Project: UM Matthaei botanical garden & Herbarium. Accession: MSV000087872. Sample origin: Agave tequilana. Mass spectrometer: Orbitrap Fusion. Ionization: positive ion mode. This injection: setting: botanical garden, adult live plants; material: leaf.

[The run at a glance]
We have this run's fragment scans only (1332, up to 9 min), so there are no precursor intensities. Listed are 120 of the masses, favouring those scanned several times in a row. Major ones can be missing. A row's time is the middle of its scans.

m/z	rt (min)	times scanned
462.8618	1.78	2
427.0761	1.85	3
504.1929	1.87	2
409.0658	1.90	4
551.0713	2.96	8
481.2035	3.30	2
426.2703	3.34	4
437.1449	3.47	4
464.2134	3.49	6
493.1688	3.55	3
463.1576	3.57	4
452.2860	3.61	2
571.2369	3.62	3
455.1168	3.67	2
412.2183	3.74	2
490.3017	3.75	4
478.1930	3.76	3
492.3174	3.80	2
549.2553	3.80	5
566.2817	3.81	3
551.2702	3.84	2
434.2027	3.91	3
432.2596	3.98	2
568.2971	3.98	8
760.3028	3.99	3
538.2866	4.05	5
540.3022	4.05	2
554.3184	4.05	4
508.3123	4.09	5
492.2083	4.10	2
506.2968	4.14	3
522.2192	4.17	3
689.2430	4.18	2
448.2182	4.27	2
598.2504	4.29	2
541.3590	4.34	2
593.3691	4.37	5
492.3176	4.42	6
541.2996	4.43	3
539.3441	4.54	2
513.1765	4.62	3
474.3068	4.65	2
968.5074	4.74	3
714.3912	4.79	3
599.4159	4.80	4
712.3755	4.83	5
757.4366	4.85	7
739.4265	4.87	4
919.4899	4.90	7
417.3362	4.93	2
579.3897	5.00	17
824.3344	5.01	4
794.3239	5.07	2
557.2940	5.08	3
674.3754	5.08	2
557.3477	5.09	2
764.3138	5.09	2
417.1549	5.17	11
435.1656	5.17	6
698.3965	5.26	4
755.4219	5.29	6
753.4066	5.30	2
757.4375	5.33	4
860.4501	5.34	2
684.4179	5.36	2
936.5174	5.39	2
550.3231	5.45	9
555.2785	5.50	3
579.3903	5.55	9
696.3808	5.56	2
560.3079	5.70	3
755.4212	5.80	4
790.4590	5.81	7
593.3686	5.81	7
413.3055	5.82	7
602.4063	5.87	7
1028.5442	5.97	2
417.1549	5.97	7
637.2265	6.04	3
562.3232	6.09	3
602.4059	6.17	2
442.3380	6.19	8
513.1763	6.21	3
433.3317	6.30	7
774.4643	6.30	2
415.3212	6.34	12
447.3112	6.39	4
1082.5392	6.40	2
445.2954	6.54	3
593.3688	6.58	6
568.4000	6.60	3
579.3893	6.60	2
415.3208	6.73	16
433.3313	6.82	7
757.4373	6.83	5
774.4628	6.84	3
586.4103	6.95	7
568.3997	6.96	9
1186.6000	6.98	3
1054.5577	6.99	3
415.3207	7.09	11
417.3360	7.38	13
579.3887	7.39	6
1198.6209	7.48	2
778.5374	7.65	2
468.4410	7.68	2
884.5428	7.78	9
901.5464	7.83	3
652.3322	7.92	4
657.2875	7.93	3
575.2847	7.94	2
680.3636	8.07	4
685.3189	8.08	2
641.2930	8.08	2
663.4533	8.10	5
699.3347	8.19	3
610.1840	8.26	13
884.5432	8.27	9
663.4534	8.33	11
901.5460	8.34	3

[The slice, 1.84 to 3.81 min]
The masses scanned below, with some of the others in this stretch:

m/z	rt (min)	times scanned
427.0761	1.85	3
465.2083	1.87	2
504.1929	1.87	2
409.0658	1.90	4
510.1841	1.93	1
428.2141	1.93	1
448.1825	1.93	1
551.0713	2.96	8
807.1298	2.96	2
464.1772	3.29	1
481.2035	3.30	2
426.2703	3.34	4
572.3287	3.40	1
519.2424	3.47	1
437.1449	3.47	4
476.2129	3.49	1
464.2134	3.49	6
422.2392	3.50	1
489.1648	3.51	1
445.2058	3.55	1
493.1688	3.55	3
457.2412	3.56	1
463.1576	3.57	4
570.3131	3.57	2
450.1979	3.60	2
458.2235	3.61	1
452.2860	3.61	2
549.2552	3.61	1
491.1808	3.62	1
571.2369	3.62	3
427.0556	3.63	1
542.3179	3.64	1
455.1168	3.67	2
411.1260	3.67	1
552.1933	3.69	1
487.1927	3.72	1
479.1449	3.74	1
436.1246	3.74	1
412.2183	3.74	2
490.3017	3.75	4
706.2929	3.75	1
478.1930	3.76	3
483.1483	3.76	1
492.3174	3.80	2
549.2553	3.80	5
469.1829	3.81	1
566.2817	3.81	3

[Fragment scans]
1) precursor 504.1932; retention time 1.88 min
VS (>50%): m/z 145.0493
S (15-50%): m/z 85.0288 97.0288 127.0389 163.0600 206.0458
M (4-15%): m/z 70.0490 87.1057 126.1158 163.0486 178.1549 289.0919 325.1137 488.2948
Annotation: Fragment formulas: 325.1137 C12H21O10+, 163.0600 C6H11O5+, 145.0493 C6H9O4+, 127.0389 C6H7O3+, 97.0288 C5H5O2+, 85.0288 C4H5O2+. C18H34NO15+; most likely C18H30O15 as [M+NH4]+. No structure assigned.

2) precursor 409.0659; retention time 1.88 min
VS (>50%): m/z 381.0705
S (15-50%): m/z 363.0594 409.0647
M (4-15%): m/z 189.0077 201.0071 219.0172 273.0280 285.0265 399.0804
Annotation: Neutral losses: CO to 381.0705, CH2O2 to 363.0594. Formula: undetermined. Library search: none.

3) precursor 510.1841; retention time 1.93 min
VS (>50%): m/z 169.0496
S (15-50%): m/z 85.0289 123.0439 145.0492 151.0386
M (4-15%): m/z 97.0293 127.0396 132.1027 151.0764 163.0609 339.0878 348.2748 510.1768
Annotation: Assigned product ions: 169.0496 C8H9O4+, 151.0386 C8H7O3+, 145.0492 C6H9O4+, 123.0439 C7H7O2+. [M+NH4]+ of C20H28O14; a weak lead is COc1cc(C(=O)OC2OC(CO)C(O)C(O)C2O)ccc1OC1OC(CO)C(O)C(O)C1O or something close to it.

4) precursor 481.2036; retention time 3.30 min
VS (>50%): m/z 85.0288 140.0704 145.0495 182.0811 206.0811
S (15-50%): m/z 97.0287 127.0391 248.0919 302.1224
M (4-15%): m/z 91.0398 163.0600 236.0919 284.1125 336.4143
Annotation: Fragment formulas: 182.0811 C9H12NO3+, 145.0495 C6H9O4+, 140.0704 C7H10NO2+, 85.0288 C4H5O2+. C19H33N2O12+; most likely C19H29NO12 as [M+NH4]+. No structure assigned.

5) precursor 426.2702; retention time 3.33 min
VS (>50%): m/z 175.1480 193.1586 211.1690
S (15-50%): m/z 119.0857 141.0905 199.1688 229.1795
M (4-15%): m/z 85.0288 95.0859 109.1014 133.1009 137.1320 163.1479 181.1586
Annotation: Assigned product ions: 211.1690 C13H23O2+, 193.1586 C13H21O+, 175.1480 C13H19+. C19H40NO9+; most likely C19H36O9 as [M+NH4]+. No structure assigned.

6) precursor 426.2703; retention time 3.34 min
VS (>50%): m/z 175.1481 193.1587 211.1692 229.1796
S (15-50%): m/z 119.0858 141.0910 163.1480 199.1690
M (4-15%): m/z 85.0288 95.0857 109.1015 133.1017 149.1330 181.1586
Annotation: Assigned ions: 229.1796 C13H25O3+, 211.1692 C13H23O2+, 193.1587 C13H21O+, 175.1481 C13H19+. C19H40NO9+; most likely C19H36O9 as [M+NH4]+. No structure assigned.

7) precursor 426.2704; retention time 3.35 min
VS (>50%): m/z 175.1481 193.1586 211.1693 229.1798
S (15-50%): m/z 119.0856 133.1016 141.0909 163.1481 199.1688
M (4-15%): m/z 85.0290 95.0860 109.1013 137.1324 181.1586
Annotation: Peaks explained: 229.1798 C13H25O3+, 211.1693 C13H23O2+, 193.1586 C13H21O+, 175.1481 C13H19+. C19H40NO9+; most likely C19H36O9 as [M+NH4]+. No structure assigned.

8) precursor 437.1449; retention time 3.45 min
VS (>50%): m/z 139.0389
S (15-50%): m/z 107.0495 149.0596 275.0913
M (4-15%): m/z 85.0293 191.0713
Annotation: Fragment formulas: 275.0913 C15H15O5+, 149.0596 C9H9O2+, 139.0389 C7H7O3+, 107.0495 C7H7O+, 85.0293 C4H5O2+. OCC1OC(Oc2cc(O)c3c(c2)OC(c2ccc(O)cc2)C(O)C3)C(O)C(O)C1O or a close isomer (C21H24O10, [M+H]+).
Candidates for C21H24O10 [M+H]+, with the chance of each: OCC1OC(Oc2cc(O)c3c(c2)OC(c2ccc(O)cc2)C(O)C3)C(O)C(O)C1O 39% | epiafzelechin 3-o-beta-d-allopyranoside, OCC1OC(OC2Cc3c(O)cc(O)cc3OC2c2ccc(O)cc2)C(O)C(O)C1O 7% | OCC1OC(Oc2cc(O)cc3c2CC(O)C(c2ccc(O)cc2)O3)C(O)C(O)C1O 4% | OCC1OC(Oc2ccc(C3Oc4cc(O)cc(O)c4CC3O)cc2)C(O)C(O)C1O 4% | other 46%

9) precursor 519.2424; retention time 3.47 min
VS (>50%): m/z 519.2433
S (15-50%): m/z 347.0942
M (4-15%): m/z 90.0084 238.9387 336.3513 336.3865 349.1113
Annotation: Assigned ions: 349.1113 C12H22NaO10+, 347.0942 C12H20NaO10+. Tentative composition C22H40NaO12+.
Candidates for C22H40O12 [M+Na]+, with the chance of each: CCCCCCCCCC(=O)OC1(C2(CO)OC(CO)C(O)C2O)OC(CO)C(O)C(O)C1O 15% | CCCCCCCCCC(=O)OC1OC(COC2OC(CO)C(O)C(O)C2O)C(O)C(O)C1O 4% | other 81%

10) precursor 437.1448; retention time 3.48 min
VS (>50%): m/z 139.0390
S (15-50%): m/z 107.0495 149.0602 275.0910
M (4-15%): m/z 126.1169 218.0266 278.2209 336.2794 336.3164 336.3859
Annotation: Peaks explained: 275.0910 C15H15O5+, 139.0390 C7H7O3+. OCC1OC(Oc2cc(O)c3c(c2)OC(c2ccc(O)cc2)C(O)C3)C(O)C(O)C1O or a close isomer (C21H24O10, [M+H]+).
Candidates for C21H24O10 [M+H]+, with the chance of each: OCC1OC(Oc2cc(O)c3c(c2)OC(c2ccc(O)cc2)C(O)C3)C(O)C(O)C1O 37% | epiafzelechin 3-o-beta-d-allopyranoside, OCC1OC(OC2Cc3c(O)cc(O)cc3OC2c2ccc(O)cc2)C(O)C(O)C1O 7% | OCC1OC(Oc2cc(O)cc3c2CC(O)C(c2ccc(O)cc2)O3)C(O)C(O)C1O 4% | OCC1OC(Oc2ccc(C3Oc4cc(O)cc(O)c4CC3O)cc2)C(O)C(O)C1O 4% | other 48%

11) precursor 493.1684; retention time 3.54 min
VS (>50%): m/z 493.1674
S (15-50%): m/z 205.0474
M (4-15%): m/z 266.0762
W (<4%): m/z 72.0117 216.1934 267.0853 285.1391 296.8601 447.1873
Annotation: C22H30NaO11+; most likely C22H30O11 as [M+Na]+. No structure assigned.
Candidates for C22H30O11 [M+Na]+, with the chance of each: COc1cc(C(O)C(CO)Oc2c(OC)cc(C(O)C(O)CO)cc2OC)cc(OC)c1O (in silico) 18% | other 82%

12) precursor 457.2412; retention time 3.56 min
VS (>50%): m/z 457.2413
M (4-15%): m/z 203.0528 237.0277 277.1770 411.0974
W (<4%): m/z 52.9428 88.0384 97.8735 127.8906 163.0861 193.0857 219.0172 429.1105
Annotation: Neutral losses: C6H12O6 to 277.1770. Tentative composition C21H38NaO9+. Another ion of the same compound would help confirm this.

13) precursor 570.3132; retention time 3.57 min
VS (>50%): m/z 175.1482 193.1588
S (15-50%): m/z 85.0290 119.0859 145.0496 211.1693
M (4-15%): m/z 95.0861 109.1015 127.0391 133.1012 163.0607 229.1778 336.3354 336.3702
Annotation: Assigned ions: 193.1588 C13H21O+, 175.1482 C13H19+. C25H48NO13+; most likely C25H44O13 as [M+NH4]+. No structure assigned.

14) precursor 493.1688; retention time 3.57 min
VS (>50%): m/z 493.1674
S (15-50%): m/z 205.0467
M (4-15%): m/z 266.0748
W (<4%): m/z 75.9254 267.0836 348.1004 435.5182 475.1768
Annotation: Peaks explained: 267.0836 C11H16NaO6+, 205.0467 C9H10NaO4+. C22H30NaO11+; most likely C22H30O11 as [M+Na]+. No structure assigned.
Candidates for C22H30O11 [M+Na]+, with the chance of each: COc1cc(C(O)C(CO)Oc2c(OC)cc(C(O)C(O)CO)cc2OC)cc(OC)c1O (in silico) 18% | other 82%

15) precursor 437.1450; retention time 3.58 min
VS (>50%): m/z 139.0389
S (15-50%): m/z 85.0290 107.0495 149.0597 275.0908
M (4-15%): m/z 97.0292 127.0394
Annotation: Fragment formulas: 275.0908 C15H15O5+, 149.0597 C9H9O2+, 139.0389 C7H7O3+, 127.0394 C6H7O3+, 107.0495 C7H7O+, 85.0290 C4H5O2+. OCC1OC(Oc2cc(O)c3c(c2)OC(c2ccc(O)cc2)C(O)C3)C(O)C(O)C1O or a close isomer (C21H24O10, [M+H]+).
Candidates for C21H24O10 [M+H]+, with the chance of each: OCC1OC(Oc2cc(O)c3c(c2)OC(c2ccc(O)cc2)C(O)C3)C(O)C(O)C1O 38% | epiafzelechin 3-o-beta-d-allopyranoside, OCC1OC(OC2Cc3c(O)cc(O)cc3OC2c2ccc(O)cc2)C(O)C(O)C1O 7% | OCC1OC(Oc2cc(O)cc3c2CC(O)C(c2ccc(O)cc2)O3)C(O)C(O)C1O 4% | OCC1OC(Oc2ccc(C3Oc4cc(O)cc(O)c4CC3O)cc2)C(O)C(O)C1O 4% | other 47%

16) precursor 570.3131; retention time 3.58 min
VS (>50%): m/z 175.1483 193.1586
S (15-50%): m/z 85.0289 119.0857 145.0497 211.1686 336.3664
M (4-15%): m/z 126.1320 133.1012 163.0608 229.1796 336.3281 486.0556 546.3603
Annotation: Peaks explained: 211.1686 C13H23O2+, 193.1586 C13H21O+, 175.1483 C13H19+. C25H48NO13+; most likely C25H44O13 as [M+NH4]+. No structure assigned.

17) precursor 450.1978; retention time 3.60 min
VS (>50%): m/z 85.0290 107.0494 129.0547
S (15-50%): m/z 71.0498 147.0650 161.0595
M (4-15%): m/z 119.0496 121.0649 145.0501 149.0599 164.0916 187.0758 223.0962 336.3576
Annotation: Assigned ions: 161.0595 C10H9O2+, 147.0650 C6H11O4+, 129.0547 C6H9O3+, 107.0494 C7H7O+, 85.0290 C4H5O2+, 71.0498 C4H7O+. C19H32NO11+; most likely C19H28O11 as [M+NH4]+. No structure assigned.

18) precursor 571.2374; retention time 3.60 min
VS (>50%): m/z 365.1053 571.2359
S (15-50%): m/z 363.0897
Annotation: Assigned ions: 365.1053 C12H22NaO11+, 363.0897 C12H20NaO11+. C25H40NaO13+; most likely C25H40O13 as [M+Na]+. No structure assigned.

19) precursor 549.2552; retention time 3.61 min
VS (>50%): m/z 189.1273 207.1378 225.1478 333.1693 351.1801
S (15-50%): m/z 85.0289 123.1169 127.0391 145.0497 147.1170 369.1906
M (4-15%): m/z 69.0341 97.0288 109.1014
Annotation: Elutes with scan 18, and together they fit one molecule, C25H40O13, as [M+Na]+ there and [M+H]+ here. The ion is then C25H41O13+.

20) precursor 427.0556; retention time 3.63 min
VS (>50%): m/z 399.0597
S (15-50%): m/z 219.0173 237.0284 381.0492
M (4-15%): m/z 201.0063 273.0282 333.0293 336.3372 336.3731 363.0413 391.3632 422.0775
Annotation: Likely metal adduct ion.

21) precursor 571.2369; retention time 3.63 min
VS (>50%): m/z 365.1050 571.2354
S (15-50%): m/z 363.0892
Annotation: Fragment formulas: 365.1050 C12H22NaO11+, 363.0892 C12H20NaO11+. C25H40NaO13+; most likely C25H40O13 as [M+Na]+. No structure assigned.

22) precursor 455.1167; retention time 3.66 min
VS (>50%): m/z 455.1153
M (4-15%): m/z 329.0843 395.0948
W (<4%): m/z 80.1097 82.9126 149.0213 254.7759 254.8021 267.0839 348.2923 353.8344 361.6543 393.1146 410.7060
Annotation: Neutral losses: C2H4O2 to 395.0948. Fragments: 395.0948 C16H20NaO10+, 329.0843 C12H18NaO9+. [M+Na]+ of C18H24O12; a weak lead is Licoagroside B, Cc1occc(=O)c1OC1OC(COC(=O)CC(C)(O)CC(=O)O)C(O)C(O)C1O or something close to it.

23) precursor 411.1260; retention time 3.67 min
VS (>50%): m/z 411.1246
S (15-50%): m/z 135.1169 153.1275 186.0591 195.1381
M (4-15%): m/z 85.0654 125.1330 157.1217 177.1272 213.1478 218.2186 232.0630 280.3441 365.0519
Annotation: Tentative composition C17H24NaO10+. A better scan would help confirm this.
Candidates for C17H24O10 [M+Na]+, with the chance of each: Verbenalin, COC(=O)C1=COC(OC2OC(CO)C(O)C(O)C2O)C2C(C)CC(=O)C12 26% | Geniposide, COC(=O)C1=COC(OC2OC(CO)C(O)C(O)C2O)C2C(CO)=CCC12 4% | other 70%

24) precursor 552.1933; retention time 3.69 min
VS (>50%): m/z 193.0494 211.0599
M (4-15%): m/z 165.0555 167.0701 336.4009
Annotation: Fragments: 211.0599 C10H11O5+, 193.0494 C10H9O4+, 167.0701 C9H11O3+, 165.0555 C9H9O3+. C22H34NO15+; most likely C22H30O15 as [M+NH4]+. No structure assigned.

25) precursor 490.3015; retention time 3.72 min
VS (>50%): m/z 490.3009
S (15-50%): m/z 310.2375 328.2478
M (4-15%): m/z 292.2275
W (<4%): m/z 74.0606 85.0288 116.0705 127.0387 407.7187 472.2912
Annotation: Fragments: 472.2912 C24H42NO8+, 328.2478 C18H34NO4+, 310.2375 C18H32NO3+, 292.2275 C18H30NO2+, 116.0705 C5H10NO2+, 74.0606 C3H8NO+. C24H44NO9+; most likely C24H43NO9 as [M+H]+. No structure assigned.

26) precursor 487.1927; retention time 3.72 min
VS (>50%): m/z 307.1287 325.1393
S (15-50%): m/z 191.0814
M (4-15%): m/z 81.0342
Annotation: Neutral losses: C6H10O5 to 325.1393, C6H12O6 to 307.1287. Peaks explained: 325.1393 C15H21N2O6+, 307.1287 C15H19N2O5+. C21H31N2O11+; most likely C21H30N2O11 as [M+H]+. No structure assigned.

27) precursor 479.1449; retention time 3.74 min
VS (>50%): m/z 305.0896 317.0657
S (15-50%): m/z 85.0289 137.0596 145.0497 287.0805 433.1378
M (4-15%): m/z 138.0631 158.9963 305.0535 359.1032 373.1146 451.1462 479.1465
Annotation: Neutral losses: CH2O2 to 433.1378. Fragments with one fitting formula: 145.0497 C6H9O4+, 137.0596 C8H9O2+. Formula: undetermined. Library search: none.

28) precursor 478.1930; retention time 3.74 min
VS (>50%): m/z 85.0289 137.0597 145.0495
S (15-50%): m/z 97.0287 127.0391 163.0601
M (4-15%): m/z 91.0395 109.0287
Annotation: C20H32NO12+; most likely C20H28O12 as [M+NH4]+. No structure assigned. Class: Organooxygen compounds.
Candidates for C20H28O12 [M+NH4]+, with the chance of each: CC(=O)c1ccc(OC2OC(COC3OC(CO)C(O)C(O)C3O)C(O)C(O)C2O)cc1 9% | C=Cc1ccc(OC2OC(COC3OC(CO)C(O)C(O)C3O)C(O)C(O)C2O)c(O)c1 (in silico) 3% | other 88%

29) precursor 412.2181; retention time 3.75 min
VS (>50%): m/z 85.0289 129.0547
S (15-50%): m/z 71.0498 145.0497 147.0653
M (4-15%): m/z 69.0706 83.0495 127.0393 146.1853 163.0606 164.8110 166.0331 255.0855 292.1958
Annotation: Assigned ions: 147.0653 C6H11O4+, 145.0497 C6H9O4+, 129.0547 C6H9O3+, 85.0289 C4H5O2+, 71.0498 C4H7O+, 69.0706 C5H9+. C17H34NO10+; most likely C17H30O10 as [M+NH4]+. No structure assigned.
Candidates for C17H30O10 [M+NH4]+, with the chance of each: C=C(C)CCOC1OC(COC2OC(C)C(O)C(O)C2O)C(O)C(O)C1O (in silico) 11% | C=CC(C)(C)OC1OC(COC2OC(C)C(O)C(O)C2O)C(O)C(O)C1O 6% | C=C(C)CCOC1OC(CO)C(O)C(O)C1OC1OC(C)C(O)C(O)C1O (in silico) 4% | other 79%

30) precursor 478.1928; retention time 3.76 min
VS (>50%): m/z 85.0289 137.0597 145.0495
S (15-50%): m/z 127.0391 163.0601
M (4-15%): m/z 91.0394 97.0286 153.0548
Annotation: Fragment formulas: 137.0597 C8H9O2+, 85.0289 C4H5O2+. C20H32NO12+; most likely C20H28O12 as [M+NH4]+. No structure assigned.
Candidates for C20H28O12 [M+NH4]+, with the chance of each: CC(=O)c1ccc(OC2OC(COC3OC(CO)C(O)C(O)C3O)C(O)C(O)C2O)cc1 9% | C=Cc1ccc(OC2OC(COC3OC(CO)C(O)C(O)C3O)C(O)C(O)C2O)c(O)c1 (in silico) 3% | other 88%

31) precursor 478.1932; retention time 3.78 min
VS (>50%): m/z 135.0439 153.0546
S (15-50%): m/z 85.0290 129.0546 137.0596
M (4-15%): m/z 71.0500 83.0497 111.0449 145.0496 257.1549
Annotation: Level 3: related to the [M+NH4]+ ion of Gaultherin, COC(=O)c1ccccc1OC1OC(COC2OCC(O)C(O)C2O)C(O)C(O)C1O, with +CH2 (+14.0157 Da). Likely C20H28O12, observed as [M+NH4]+. Treat the relationship as a lead only.

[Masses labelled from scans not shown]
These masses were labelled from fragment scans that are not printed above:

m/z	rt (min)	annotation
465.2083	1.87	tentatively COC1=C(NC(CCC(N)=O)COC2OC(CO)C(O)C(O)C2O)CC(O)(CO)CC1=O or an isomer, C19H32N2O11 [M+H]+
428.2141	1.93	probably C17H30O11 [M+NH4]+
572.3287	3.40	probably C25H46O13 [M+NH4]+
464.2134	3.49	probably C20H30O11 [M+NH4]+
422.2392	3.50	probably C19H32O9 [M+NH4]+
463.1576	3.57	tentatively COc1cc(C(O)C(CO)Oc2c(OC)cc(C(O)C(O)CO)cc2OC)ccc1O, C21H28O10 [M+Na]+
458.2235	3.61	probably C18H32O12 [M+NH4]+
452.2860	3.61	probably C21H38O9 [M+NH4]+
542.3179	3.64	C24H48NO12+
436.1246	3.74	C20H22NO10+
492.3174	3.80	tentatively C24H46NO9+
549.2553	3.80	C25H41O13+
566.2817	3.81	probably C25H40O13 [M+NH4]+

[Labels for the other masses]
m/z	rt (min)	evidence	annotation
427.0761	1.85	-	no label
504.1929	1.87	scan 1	probably C18H30O15 [M+NH4]+
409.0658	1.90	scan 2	no label
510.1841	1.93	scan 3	tentatively COc1cc(C(=O)OC2OC(CO)C(O)C(O)C2O)ccc1OC1OC(CO)C(O)C(O)C1O or an isomer, C20H28O14 [M+NH4]+
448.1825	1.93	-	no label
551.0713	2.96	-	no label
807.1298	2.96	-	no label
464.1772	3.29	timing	probably [M+H]+ of the molecule that gives 481.2035 (C19H29NO12)
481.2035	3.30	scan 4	probably C19H29NO12 [M+NH4]+
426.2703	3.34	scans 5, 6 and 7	probably C19H36O9 [M+NH4]+
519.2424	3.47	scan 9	tentatively C22H40NaO12+
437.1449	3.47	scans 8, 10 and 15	OCC1OC(Oc2cc(O)c3c(c2)OC(c2ccc(O)cc2)C(O)C3)C(O)C(O)C1O or an isomer, C21H24O10 [M+H]+
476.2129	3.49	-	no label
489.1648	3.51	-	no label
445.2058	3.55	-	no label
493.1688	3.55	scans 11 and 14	probably C22H30O11 [M+Na]+
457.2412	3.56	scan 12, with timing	probably [M+Na]+ of the molecule that gives 452.2860 (C21H38O9)
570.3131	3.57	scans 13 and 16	probably C25H44O13 [M+NH4]+
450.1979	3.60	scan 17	probably C19H28O11 [M+NH4]+
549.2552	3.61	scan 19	probably C25H40O13 [M+H]+
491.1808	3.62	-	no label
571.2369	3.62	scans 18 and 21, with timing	probably [M+Na]+ of the molecule that gives 549.2552 (C25H40O13)
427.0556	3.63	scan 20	probably a metal adduct ion
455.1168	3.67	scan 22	tentatively Licoagroside B or an isomer, C18H24O12 [M+Na]+
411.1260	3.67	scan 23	tentatively C17H24NaO10+
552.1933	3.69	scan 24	probably C22H30O15 [M+NH4]+
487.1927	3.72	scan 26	probably C21H30N2O11 [M+H]+
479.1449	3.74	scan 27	no label
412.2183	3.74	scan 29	probably C17H30O10 [M+NH4]+
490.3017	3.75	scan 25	probably C24H43NO9 [M+H]+
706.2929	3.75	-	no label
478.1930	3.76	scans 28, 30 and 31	probably C20H28O12 [M+NH4]+
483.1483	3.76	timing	probably [M+Na]+ of the molecule that gives 478.1930 (C20H28O12)
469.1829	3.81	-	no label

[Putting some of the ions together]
- At 3.30 min, 2 masses probably come from one molecule, C19H29NO12: 481.2035 [M+NH4]+ and 464.1772 [M+H]+.
- At 3.61 min, 2 masses probably come from one molecule, C21H38O9: 452.2860 [M+NH4]+ and 457.2412 [M+Na]+.
- At 3.61 min, 2 masses probably come from one molecule, C25H40O13: 549.2552 [M+H]+ and 571.2369 [M+Na]+.
- At 3.76 min, 2 masses probably come from one molecule, C20H28O12: 478.1930 [M+NH4]+ and 483.1483 [M+Na]+.